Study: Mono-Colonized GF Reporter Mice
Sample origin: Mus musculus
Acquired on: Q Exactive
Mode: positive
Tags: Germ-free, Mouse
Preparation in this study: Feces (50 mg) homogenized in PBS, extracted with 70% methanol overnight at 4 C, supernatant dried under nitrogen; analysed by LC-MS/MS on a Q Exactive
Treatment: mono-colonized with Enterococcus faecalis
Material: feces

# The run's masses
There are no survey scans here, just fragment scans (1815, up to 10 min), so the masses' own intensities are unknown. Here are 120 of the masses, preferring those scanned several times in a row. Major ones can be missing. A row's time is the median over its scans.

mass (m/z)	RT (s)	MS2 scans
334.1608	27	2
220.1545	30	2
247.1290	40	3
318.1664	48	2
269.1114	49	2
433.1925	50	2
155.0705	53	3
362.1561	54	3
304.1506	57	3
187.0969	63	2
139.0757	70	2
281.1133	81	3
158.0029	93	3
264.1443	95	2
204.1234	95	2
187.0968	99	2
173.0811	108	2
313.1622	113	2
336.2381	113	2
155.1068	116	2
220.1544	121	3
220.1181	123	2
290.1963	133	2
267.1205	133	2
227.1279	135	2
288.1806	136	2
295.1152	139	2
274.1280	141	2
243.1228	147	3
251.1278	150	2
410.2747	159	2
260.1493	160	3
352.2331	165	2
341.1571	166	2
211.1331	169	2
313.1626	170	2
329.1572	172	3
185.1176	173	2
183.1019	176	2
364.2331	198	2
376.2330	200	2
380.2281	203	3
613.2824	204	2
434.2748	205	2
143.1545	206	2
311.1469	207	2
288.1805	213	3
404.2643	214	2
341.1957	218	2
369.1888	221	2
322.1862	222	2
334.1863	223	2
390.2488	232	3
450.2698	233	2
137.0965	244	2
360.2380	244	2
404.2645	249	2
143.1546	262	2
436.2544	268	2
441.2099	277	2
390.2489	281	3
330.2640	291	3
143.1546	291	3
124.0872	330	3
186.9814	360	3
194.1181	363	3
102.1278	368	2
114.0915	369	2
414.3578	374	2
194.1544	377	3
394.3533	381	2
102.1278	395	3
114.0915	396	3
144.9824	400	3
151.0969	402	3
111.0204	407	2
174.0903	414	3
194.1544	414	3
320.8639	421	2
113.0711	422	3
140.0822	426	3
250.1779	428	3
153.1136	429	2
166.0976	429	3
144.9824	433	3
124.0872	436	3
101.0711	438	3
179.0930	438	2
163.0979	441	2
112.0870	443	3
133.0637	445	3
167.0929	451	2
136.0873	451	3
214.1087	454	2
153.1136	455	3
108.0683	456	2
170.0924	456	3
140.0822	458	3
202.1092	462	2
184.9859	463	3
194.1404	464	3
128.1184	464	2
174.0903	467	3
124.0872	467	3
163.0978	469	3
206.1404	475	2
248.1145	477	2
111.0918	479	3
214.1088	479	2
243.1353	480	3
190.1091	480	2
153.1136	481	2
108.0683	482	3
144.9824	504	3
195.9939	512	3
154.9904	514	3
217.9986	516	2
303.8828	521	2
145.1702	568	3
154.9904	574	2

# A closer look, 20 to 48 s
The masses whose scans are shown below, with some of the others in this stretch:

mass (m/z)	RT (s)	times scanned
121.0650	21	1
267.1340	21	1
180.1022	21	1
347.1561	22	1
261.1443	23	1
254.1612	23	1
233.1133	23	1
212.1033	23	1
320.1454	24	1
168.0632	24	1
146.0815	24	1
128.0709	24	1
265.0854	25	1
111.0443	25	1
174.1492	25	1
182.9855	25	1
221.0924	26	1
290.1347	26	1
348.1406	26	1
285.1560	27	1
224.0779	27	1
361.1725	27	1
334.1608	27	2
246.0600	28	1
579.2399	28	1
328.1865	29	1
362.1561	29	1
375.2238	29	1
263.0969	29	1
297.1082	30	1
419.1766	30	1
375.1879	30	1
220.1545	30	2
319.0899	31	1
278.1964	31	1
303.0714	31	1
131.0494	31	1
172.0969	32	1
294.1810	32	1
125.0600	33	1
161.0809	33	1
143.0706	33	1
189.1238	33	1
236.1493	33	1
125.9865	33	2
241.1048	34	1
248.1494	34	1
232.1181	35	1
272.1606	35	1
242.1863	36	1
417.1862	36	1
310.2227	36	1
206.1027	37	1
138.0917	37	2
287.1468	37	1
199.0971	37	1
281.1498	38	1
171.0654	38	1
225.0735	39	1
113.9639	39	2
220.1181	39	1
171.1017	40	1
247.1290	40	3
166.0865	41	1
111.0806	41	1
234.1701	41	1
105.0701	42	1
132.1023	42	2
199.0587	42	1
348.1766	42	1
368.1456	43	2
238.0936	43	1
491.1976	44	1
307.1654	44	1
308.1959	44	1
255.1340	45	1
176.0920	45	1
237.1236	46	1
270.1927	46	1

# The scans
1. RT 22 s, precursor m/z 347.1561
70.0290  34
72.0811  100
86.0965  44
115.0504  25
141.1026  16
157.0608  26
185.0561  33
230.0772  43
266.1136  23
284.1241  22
Fragments: 86.0965 C5H12N+, 72.0811 C4H10N+. Ion C13H23N4O7+, likely [M+H]+ of C13H22N4O7; structure open. Estimated probability 0.90.
Possible structures for C13H22N4O7 [M+H]+ (probability): Asp-Asn-Val, CC(C)C(NC(=O)C(CC(N)=O)NC(=O)C(N)CC(=O)O)C(=O)O 0.07; Asn-Asp-Val, CC(C)C(NC(=O)C(CC(=O)O)NC(=O)C(N)CC(N)=O)C(=O)O 0.06; not listed 0.87

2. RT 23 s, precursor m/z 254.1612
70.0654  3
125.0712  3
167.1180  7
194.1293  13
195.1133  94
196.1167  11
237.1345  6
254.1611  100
Fragments: 237.1345 C11H17N4O2+, 195.1133 C10H15N2O2+, 194.1293 C10H16N3O+, 167.1180 C9H15N2O+. Tentatively Verpacamide A, NC(N)=NCCCC1NC(=O)C2CCCN2C1=O or a related isomer (C11H19N5O2, [M+H]+). Estimated probability 0.60. Likely class: Carboxylic acids and derivatives.

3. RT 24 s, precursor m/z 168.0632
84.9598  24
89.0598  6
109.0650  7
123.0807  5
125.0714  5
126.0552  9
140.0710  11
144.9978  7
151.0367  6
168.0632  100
Losses from the precursor: NH3 to 151.0367. Ion formula C6H11NNaO3+; adduct and structure open. This ion alone may not settle the call.

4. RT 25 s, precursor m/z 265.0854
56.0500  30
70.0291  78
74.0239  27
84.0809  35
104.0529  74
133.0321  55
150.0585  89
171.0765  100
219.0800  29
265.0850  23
Losses from the precursor: CH2O2 to 219.0800. Peaks explained: 171.0765 C7H11N2O3+, 150.0585 C5H12NO2S+, 70.0291 C3H4NO+. [M+H]+ of C9H16N2O5S, probably CSCCC(NC(=O)CC(N)C(=O)O)C(=O)O. Estimated probability 0.79.
Possible structures for C9H16N2O5S [M+H]+ (probability): CSCCC(NC(=O)CC(N)C(=O)O)C(=O)O 0.79; not listed 0.21

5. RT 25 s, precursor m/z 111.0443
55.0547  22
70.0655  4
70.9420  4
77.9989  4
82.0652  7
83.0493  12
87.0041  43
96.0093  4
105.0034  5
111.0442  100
Losses from the precursor: CO to 83.0493. By mass alone: 55.0547 C4H7+.

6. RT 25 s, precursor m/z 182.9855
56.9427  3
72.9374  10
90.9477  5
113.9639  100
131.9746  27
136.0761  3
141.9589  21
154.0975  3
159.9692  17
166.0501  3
Reads as inorganic or metal-containing ion. Estimated probability 0.80.

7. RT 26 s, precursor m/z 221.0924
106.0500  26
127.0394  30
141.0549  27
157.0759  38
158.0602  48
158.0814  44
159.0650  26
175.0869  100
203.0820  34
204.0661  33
Losses from the precursor: NH3 to 204.0661, H2O to 203.0820, CH2O2 to 175.0869, CH2O2 + H2O to 157.0759. Tentatively Oxindolylalanine, NC(CC1C(=O)Nc2ccccc21)C(=O)O (C11H12N2O3, [M+H]+). Estimated probability 0.59.
Possible structures for C11H12N2O3 [M+H]+ (probability): Oxindolylalanine, NC(CC1C(=O)Nc2ccccc21)C(=O)O 0.59; 2-amino-3-(3-hydroxyindol-3-yl)propanoic acid, NC(CC1(O)C=Nc2ccccc21)C(=O)O 0.05; 5-hydroxy-l-tryptophan, NC(Cc1c[nH]c2ccc(O)cc12)C(=O)O 0.05; 2-amino-3-(1H-indol-3-yloxy)propanoic acid, NC(COc1c[nH]c2ccccc12)C(=O)O 0.04; not listed 0.27

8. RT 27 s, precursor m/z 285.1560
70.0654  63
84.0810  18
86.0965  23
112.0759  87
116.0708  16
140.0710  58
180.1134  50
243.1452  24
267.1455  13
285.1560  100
Losses from the precursor: H2O to 267.1455, C2H2O to 243.1452. Peaks explained: 180.1134 C9H14N3O+, 140.0710 C7H10NO2+, 112.0759 C6H10NO+, 70.0654 C4H8N+. Ion C12H21N4O4+, likely [M+H]+ of C12H20N4O4; structure open. Estimated probability 0.82.

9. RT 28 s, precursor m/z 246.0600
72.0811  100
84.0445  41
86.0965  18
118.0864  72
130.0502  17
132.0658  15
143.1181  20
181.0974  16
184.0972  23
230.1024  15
Ion formula C8H9N5NaO3+; adduct and structure open. This ion alone may not settle the call. Much of the strong signal is not assigned to this ion.

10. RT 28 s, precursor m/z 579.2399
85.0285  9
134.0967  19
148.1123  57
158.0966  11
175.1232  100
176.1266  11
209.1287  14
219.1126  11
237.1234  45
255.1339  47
Losses from the precursor: C12H20O10 to 255.1339. By mass alone: 158.0966 C11H12N+, 148.1123 C10H14N+, 134.0967 C9H12N+, 85.0285 C4H5O2+.

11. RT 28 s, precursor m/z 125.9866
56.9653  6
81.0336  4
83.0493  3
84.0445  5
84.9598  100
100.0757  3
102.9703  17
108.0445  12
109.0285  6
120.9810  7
Probably not a sample metabolite as such: calcium adduct ion, CaC3H4NO2+. Estimated probability 0.65.

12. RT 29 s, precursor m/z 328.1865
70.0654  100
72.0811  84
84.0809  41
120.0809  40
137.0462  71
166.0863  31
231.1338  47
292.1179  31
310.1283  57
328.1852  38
Assigned ions: 72.0811 C4H10N+, 70.0654 C4H8N+. Ion formula probably C15H26N3O5+. Estimated probability 0.56.

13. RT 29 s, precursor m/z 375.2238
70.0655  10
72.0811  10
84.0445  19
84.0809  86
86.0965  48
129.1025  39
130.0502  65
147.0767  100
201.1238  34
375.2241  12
Assigned product ions: 147.0767 C5H11N2O3+, 130.0502 C5H8NO3+, 84.0809 C5H10N+. Tentatively aspartylisoleucyllysine, CCC(C)C(NC(=O)C(N)CC(=O)O)C(=O)NC(CCCCN)C(=O)O or a related isomer (C16H30N4O6, [M+H]+). Estimated probability 0.51.

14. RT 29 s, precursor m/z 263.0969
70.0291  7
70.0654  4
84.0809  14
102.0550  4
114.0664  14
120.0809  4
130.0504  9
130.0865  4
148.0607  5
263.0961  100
By mass alone: 120.0809 C8H10N+, 102.0550 C4H8NO2+, 84.0809 C5H10N+, 70.0654 C4H8N+, 70.0291 C3H4NO+. Often a marker: 120.0809 (phenylalanine immonium), 84.0809 (lysine or pipecolate immonium), 70.0654 (proline immonium); isomers are possible.

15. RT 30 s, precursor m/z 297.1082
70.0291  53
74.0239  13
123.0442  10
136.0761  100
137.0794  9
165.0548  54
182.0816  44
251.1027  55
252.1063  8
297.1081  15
Losses from the precursor: CH2O2 to 251.1027. Assigned ions: 251.1027 C12H15N2O4+, 165.0548 C9H9O3+, 136.0761 C8H10NO+, 70.0291 C3H4NO+. Tentatively NC(CC(=O)NC(Cc1ccc(O)cc1)C(=O)O)C(=O)O (C13H16N2O6, [M+H]+). Estimated probability 0.62.
Possible structures for C13H16N2O6 [M+H]+ (probability): NC(CC(=O)NC(Cc1ccc(O)cc1)C(=O)O)C(=O)O 0.62; Aspartyltyrosine, NC(CC(=O)O)C(=O)NC(Cc1ccc(O)cc1)C(=O)O 0.09; not listed 0.29

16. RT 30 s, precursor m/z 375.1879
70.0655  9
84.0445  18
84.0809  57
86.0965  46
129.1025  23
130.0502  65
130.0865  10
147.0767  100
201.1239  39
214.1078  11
Fragment formulas: 201.1239 C9H17N2O3+, 147.0767 C5H11N2O3+, 130.0502 C5H8NO3+, 129.1025 C6H13N2O+, 86.0965 C5H12N+, 84.0809 C5H10N+. Tentatively Leu-Asp-Gln, CC(C)CC(N)C(=O)NC(CC(=O)O)C(=O)NC(CCC(N)=O)C(=O)O or a related isomer (C15H26N4O7, [M+H]+). Estimated probability 0.51.

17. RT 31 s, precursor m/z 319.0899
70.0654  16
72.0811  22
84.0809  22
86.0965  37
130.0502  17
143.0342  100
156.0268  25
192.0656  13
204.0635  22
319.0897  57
Elutes with scan 15, and together they fit one molecule, C13H16N2O6, as [M+H]+ there and [M+Na]+ here. So this ion is probably C13H16N2NaO6+.

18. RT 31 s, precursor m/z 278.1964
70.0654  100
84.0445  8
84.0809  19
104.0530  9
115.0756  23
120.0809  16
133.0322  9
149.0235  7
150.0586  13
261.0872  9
By mass alone: 115.0756 C6H11O2+, 84.0809 C5H10N+, 70.0654 C4H8N+. Often a marker: 84.0809 (lysine or pipecolate immonium), 70.0654 (proline immonium); isomers are possible. Ranked ion formulas (unconfirmed): C13H28NO5+ 0.24.

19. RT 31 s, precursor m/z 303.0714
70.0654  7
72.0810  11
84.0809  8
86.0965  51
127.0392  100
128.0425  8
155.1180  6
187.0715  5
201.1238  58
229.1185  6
Losses from the precursor: C6H8O6 to 127.0392. By mass alone: 127.0392 C6H7O3+, 86.0965 C5H12N+, 84.0809 C5H10N+, 72.0810 C4H10N+, 70.0654 C4H8N+. Often a marker: 86.0965 (leucine or isoleucine immonium); isomers are possible.

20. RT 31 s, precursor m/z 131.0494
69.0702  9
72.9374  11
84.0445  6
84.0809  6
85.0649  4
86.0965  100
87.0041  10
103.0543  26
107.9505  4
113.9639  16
Losses from the precursor: CO to 103.0543. By mass alone: 103.0543 C8H7+, 84.0809 C5H10N+, 69.0702 C5H9+.

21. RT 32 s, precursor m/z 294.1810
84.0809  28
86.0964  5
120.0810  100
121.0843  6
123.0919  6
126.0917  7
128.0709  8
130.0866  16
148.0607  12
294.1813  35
Ion formula probably C15H24N3O3+. Estimated probability 0.66.
Possible structures for C15H23N3O3 [M+H]+ (probability): phenylalanyllysine, NCCCCC(NC(=O)C(N)Cc1ccccc1)C(=O)O 0.41; not listed 0.59

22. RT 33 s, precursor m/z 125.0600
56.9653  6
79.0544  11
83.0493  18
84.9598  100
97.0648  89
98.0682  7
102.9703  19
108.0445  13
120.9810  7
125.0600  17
Losses from the precursor: CO to 97.0648, C2H2O to 83.0493, CH2O2 to 79.0544. Fragment formulas: 97.0648 C6H9O+, 83.0493 C5H7O+, 79.0544 C6H7+. Ion formula C7H9O2+; adduct and structure open.

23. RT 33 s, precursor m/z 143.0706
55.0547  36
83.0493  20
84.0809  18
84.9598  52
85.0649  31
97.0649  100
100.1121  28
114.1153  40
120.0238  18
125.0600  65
Losses from the precursor: H2O to 125.0600, CH2O2 to 97.0649, C2H4O2 to 83.0493. By mass alone: 125.0600 C7H9O2+, 55.0547 C4H7+.

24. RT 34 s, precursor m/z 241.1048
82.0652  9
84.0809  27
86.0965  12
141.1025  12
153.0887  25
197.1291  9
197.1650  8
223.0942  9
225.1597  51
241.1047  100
Losses from the precursor: H2O to 223.0942. By mass alone: 86.0965 C5H12N+, 84.0809 C5H10N+, 82.0652 C5H8N+. Often a marker: 86.0965 (leucine or isoleucine immonium), 84.0809 (lysine or pipecolate immonium); isomers are possible.

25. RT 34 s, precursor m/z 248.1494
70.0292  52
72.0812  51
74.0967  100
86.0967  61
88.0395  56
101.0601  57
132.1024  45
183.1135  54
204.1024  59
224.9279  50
Losses from the precursor: C6H10O5 to 86.0967. Ion formula probably C11H22NO5+. A better scan would help confirm this. Estimated probability 0.81.

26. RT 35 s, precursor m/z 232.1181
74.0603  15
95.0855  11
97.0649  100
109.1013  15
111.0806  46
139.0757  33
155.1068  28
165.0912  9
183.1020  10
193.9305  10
Assigned product ions: 155.1068 C9H15O2+, 139.0757 C8H11O2+, 111.0806 C7H11O+, 97.0649 C6H9O+. Ion C10H18NO5+, likely [M+H]+ of C10H17NO5; structure open. Estimated probability 0.75.

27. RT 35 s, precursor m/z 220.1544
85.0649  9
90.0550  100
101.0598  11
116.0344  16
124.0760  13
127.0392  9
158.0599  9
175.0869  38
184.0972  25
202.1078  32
Ion formula probably C10H22NO4+. Estimated probability 0.88.

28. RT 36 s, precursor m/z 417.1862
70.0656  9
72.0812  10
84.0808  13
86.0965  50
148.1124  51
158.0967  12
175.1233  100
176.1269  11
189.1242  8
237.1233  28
Losses from the precursor: C6H12O6 to 237.1233. By mass alone: 158.0967 C11H12N+, 148.1124 C10H14N+, 86.0965 C5H12N+, 84.0808 C5H10N+, 72.0812 C4H10N+. Often a marker: 86.0965 (leucine or isoleucine immonium); isomers are possible. Ranked ion formulas (unconfirmed): C18H29N2O9+ 0.27.

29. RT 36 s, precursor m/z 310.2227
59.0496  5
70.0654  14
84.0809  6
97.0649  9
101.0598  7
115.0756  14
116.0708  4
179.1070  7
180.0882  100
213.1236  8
Ion formula probably C14H32NO6+. A better scan would help confirm this.

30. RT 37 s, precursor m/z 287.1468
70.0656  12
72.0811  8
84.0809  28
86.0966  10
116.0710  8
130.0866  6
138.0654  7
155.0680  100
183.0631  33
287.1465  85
By mass alone: 116.0710 C5H10NO2+, 86.0966 C5H12N+, 84.0809 C5H10N+, 72.0811 C4H10N+, 70.0656 C4H8N+. Often a marker: 84.0809 (lysine or pipecolate immonium); isomers are possible.

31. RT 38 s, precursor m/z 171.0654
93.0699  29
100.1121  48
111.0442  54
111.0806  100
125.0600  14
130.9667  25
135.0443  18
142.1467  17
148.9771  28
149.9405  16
Losses from the precursor: 2 H2O to 135.0443, CH2O2 to 125.0600, C2H4O2 to 111.0442. Peaks explained: 135.0443 C8H7O2+, 111.0442 C6H7O2+, 93.0699 C7H9+. Ion C8H11O4+, likely [M+H]+ of C8H10O4; structure open. Estimated probability 0.84.
Possible structures for C8H10O4 [M+H]+ (probability): 3,4-dihydroxyphenylglycol, OCC(O)c1ccc(O)c(O)c1 0.07; 1,6-Dihydroxy-4-methylcyclohexa-2,4-diene-1-carboxylic acid, CC1=CC(O)C(O)(C(=O)O)C=C1 0.04; not listed 0.89

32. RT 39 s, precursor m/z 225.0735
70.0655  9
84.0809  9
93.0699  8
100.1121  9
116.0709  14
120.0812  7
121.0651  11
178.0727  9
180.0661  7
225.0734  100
By mass alone: 120.0812 C8H10N+, 116.0709 C5H10NO2+, 93.0699 C7H9+, 70.0655 C4H8N+. Often a marker: 120.0812 (phenylalanine immonium), 70.0655 (proline immonium); isomers are possible.

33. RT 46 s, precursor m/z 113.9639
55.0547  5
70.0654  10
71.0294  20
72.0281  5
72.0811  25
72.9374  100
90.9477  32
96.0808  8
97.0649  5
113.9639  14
Probably not a sample metabolite as such: iron adduct ion, FeC2H4NO+. Estimated probability 0.97.

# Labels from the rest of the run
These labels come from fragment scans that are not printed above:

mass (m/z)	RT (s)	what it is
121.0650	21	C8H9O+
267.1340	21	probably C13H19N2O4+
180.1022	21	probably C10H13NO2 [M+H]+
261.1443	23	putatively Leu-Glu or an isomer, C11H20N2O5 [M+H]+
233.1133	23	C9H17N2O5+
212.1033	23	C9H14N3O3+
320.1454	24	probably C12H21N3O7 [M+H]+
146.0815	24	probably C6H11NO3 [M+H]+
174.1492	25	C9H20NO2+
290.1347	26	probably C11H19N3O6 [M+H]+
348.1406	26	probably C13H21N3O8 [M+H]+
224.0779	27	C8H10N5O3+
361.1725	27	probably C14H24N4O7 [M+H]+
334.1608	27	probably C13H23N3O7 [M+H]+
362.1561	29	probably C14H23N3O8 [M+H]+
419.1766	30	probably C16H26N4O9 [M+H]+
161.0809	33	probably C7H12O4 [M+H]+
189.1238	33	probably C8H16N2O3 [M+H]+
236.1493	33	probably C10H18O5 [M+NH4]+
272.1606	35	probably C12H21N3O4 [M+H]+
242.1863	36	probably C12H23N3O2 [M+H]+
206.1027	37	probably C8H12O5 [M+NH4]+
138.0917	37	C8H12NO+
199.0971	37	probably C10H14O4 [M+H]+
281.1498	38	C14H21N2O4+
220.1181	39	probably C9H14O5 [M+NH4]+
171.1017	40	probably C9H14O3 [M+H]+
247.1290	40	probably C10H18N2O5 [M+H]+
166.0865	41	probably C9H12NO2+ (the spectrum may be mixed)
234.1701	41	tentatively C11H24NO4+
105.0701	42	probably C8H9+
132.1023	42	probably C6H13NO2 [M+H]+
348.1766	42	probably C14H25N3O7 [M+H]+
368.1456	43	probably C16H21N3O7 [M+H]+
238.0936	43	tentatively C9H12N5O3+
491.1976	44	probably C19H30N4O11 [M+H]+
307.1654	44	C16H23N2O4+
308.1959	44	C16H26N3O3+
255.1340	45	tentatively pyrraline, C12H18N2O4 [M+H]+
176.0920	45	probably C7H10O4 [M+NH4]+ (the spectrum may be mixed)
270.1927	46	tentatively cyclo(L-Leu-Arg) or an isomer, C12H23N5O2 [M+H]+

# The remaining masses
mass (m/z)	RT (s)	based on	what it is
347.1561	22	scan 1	probably C13H22N4O7 [M+H]+
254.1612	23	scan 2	tentatively Verpacamide A or an isomer, C11H19N5O2 [M+H]+
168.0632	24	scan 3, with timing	probably [M+Na]+ of the molecule that gives 146.0815 (C6H11NO3)
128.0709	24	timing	probably [M+H-H2O]+ of the molecule that gives 146.0815 (C6H11NO3)
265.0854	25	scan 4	likely CSCCC(NC(=O)CC(N)C(=O)O)C(=O)O, C9H16N2O5S [M+H]+
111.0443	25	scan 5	unlabelled
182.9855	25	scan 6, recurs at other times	probably an inorganic or metal-containing ion (perhaps background, or a peak's tail)
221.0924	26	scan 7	tentatively Oxindolylalanine, C11H12N2O3 [M+H]+
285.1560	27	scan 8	probably C12H20N4O4 [M+H]+
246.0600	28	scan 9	probably C8H9N5NaO3+ (the spectrum may be mixed)
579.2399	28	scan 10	unlabelled
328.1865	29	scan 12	tentatively C15H26N3O5+
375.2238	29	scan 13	tentatively aspartylisoleucyllysine or an isomer, C16H30N4O6 [M+H]+
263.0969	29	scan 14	unlabelled
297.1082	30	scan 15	tentatively NC(CC(=O)NC(Cc1ccc(O)cc1)C(=O)O)C(=O)O, C13H16N2O6 [M+H]+
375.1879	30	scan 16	tentatively Leu-Asp-Gln or an isomer, C15H26N4O7 [M+H]+
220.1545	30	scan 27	tentatively C10H22NO4+
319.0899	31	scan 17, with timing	probably [M+Na]+ of the molecule that gives 297.1082 (tentatively NC(CC(=O)NC(Cc1ccc(O)cc1)C(=O)O)C(=O)O)
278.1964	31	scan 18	unlabelled
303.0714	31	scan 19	unlabelled
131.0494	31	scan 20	unlabelled
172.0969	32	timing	probably [M+H-NH3]+ of the molecule that gives 189.1238 (C8H16N2O3)
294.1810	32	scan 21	tentatively C15H24N3O3+
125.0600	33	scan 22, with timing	probably [M+H-2H2O]+ of the molecule that gives 161.0809 (C7H12O4)
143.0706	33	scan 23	unlabelled
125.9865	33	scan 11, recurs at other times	probably a calcium adduct ion (perhaps background, or a peak's tail)
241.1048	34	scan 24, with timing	probably [M+Na]+ of the molecule that gives 236.1493 (C10H18O5)
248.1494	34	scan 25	tentatively C11H22NO5+
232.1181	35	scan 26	probably C10H17NO5 [M+H]+
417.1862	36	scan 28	unlabelled
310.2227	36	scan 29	tentatively C14H32NO6+
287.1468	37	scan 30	unlabelled
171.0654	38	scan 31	probably C8H10O4 [M+H]+
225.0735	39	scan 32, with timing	probably [M+Na]+ of the molecule that gives 220.1181 (C9H14O5)
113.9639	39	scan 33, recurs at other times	probably an iron adduct ion (perhaps background, or a peak's tail)
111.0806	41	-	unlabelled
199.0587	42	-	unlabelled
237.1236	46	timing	probably [M+H-H2O]+ of the molecule that gives 255.1340 (tentatively pyrraline)

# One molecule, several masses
- At 24 s, 3 masses probably come from one molecule, C6H11NO3: 146.0815 [M+H]+, 168.0632 [M+Na]+ and 128.0709 [M+H-H2O]+.
- At 30 s, 2 masses probably come from one molecule, tentatively NC(CC(=O)NC(Cc1ccc(O)cc1)C(=O)O)C(=O)O (C13H16N2O6): 297.1082 [M+H]+ and 319.0899 [M+Na]+.
- At 33 s, 2 masses probably come from one molecule, C7H12O4: 161.0809 [M+H]+ and 125.0600 [M+H-2H2O]+.
- At 33 s, 2 masses probably come from one molecule, C8H16N2O3: 189.1238 [M+H]+ and 172.0969 [M+H-NH3]+.
- At 33 s, 2 masses probably come from one molecule, C10H18O5: 236.1493 [M+NH4]+ and 241.1048 [M+Na]+.
- At 39 s, 2 masses probably come from one molecule, C9H14O5: 220.1181 [M+NH4]+ and 225.0735 [M+Na]+.
- At 45 s, 2 masses probably come from one molecule, tentatively pyrraline (C12H18N2O4): 255.1340 [M+H]+ and 237.1236 [M+H-H2O]+.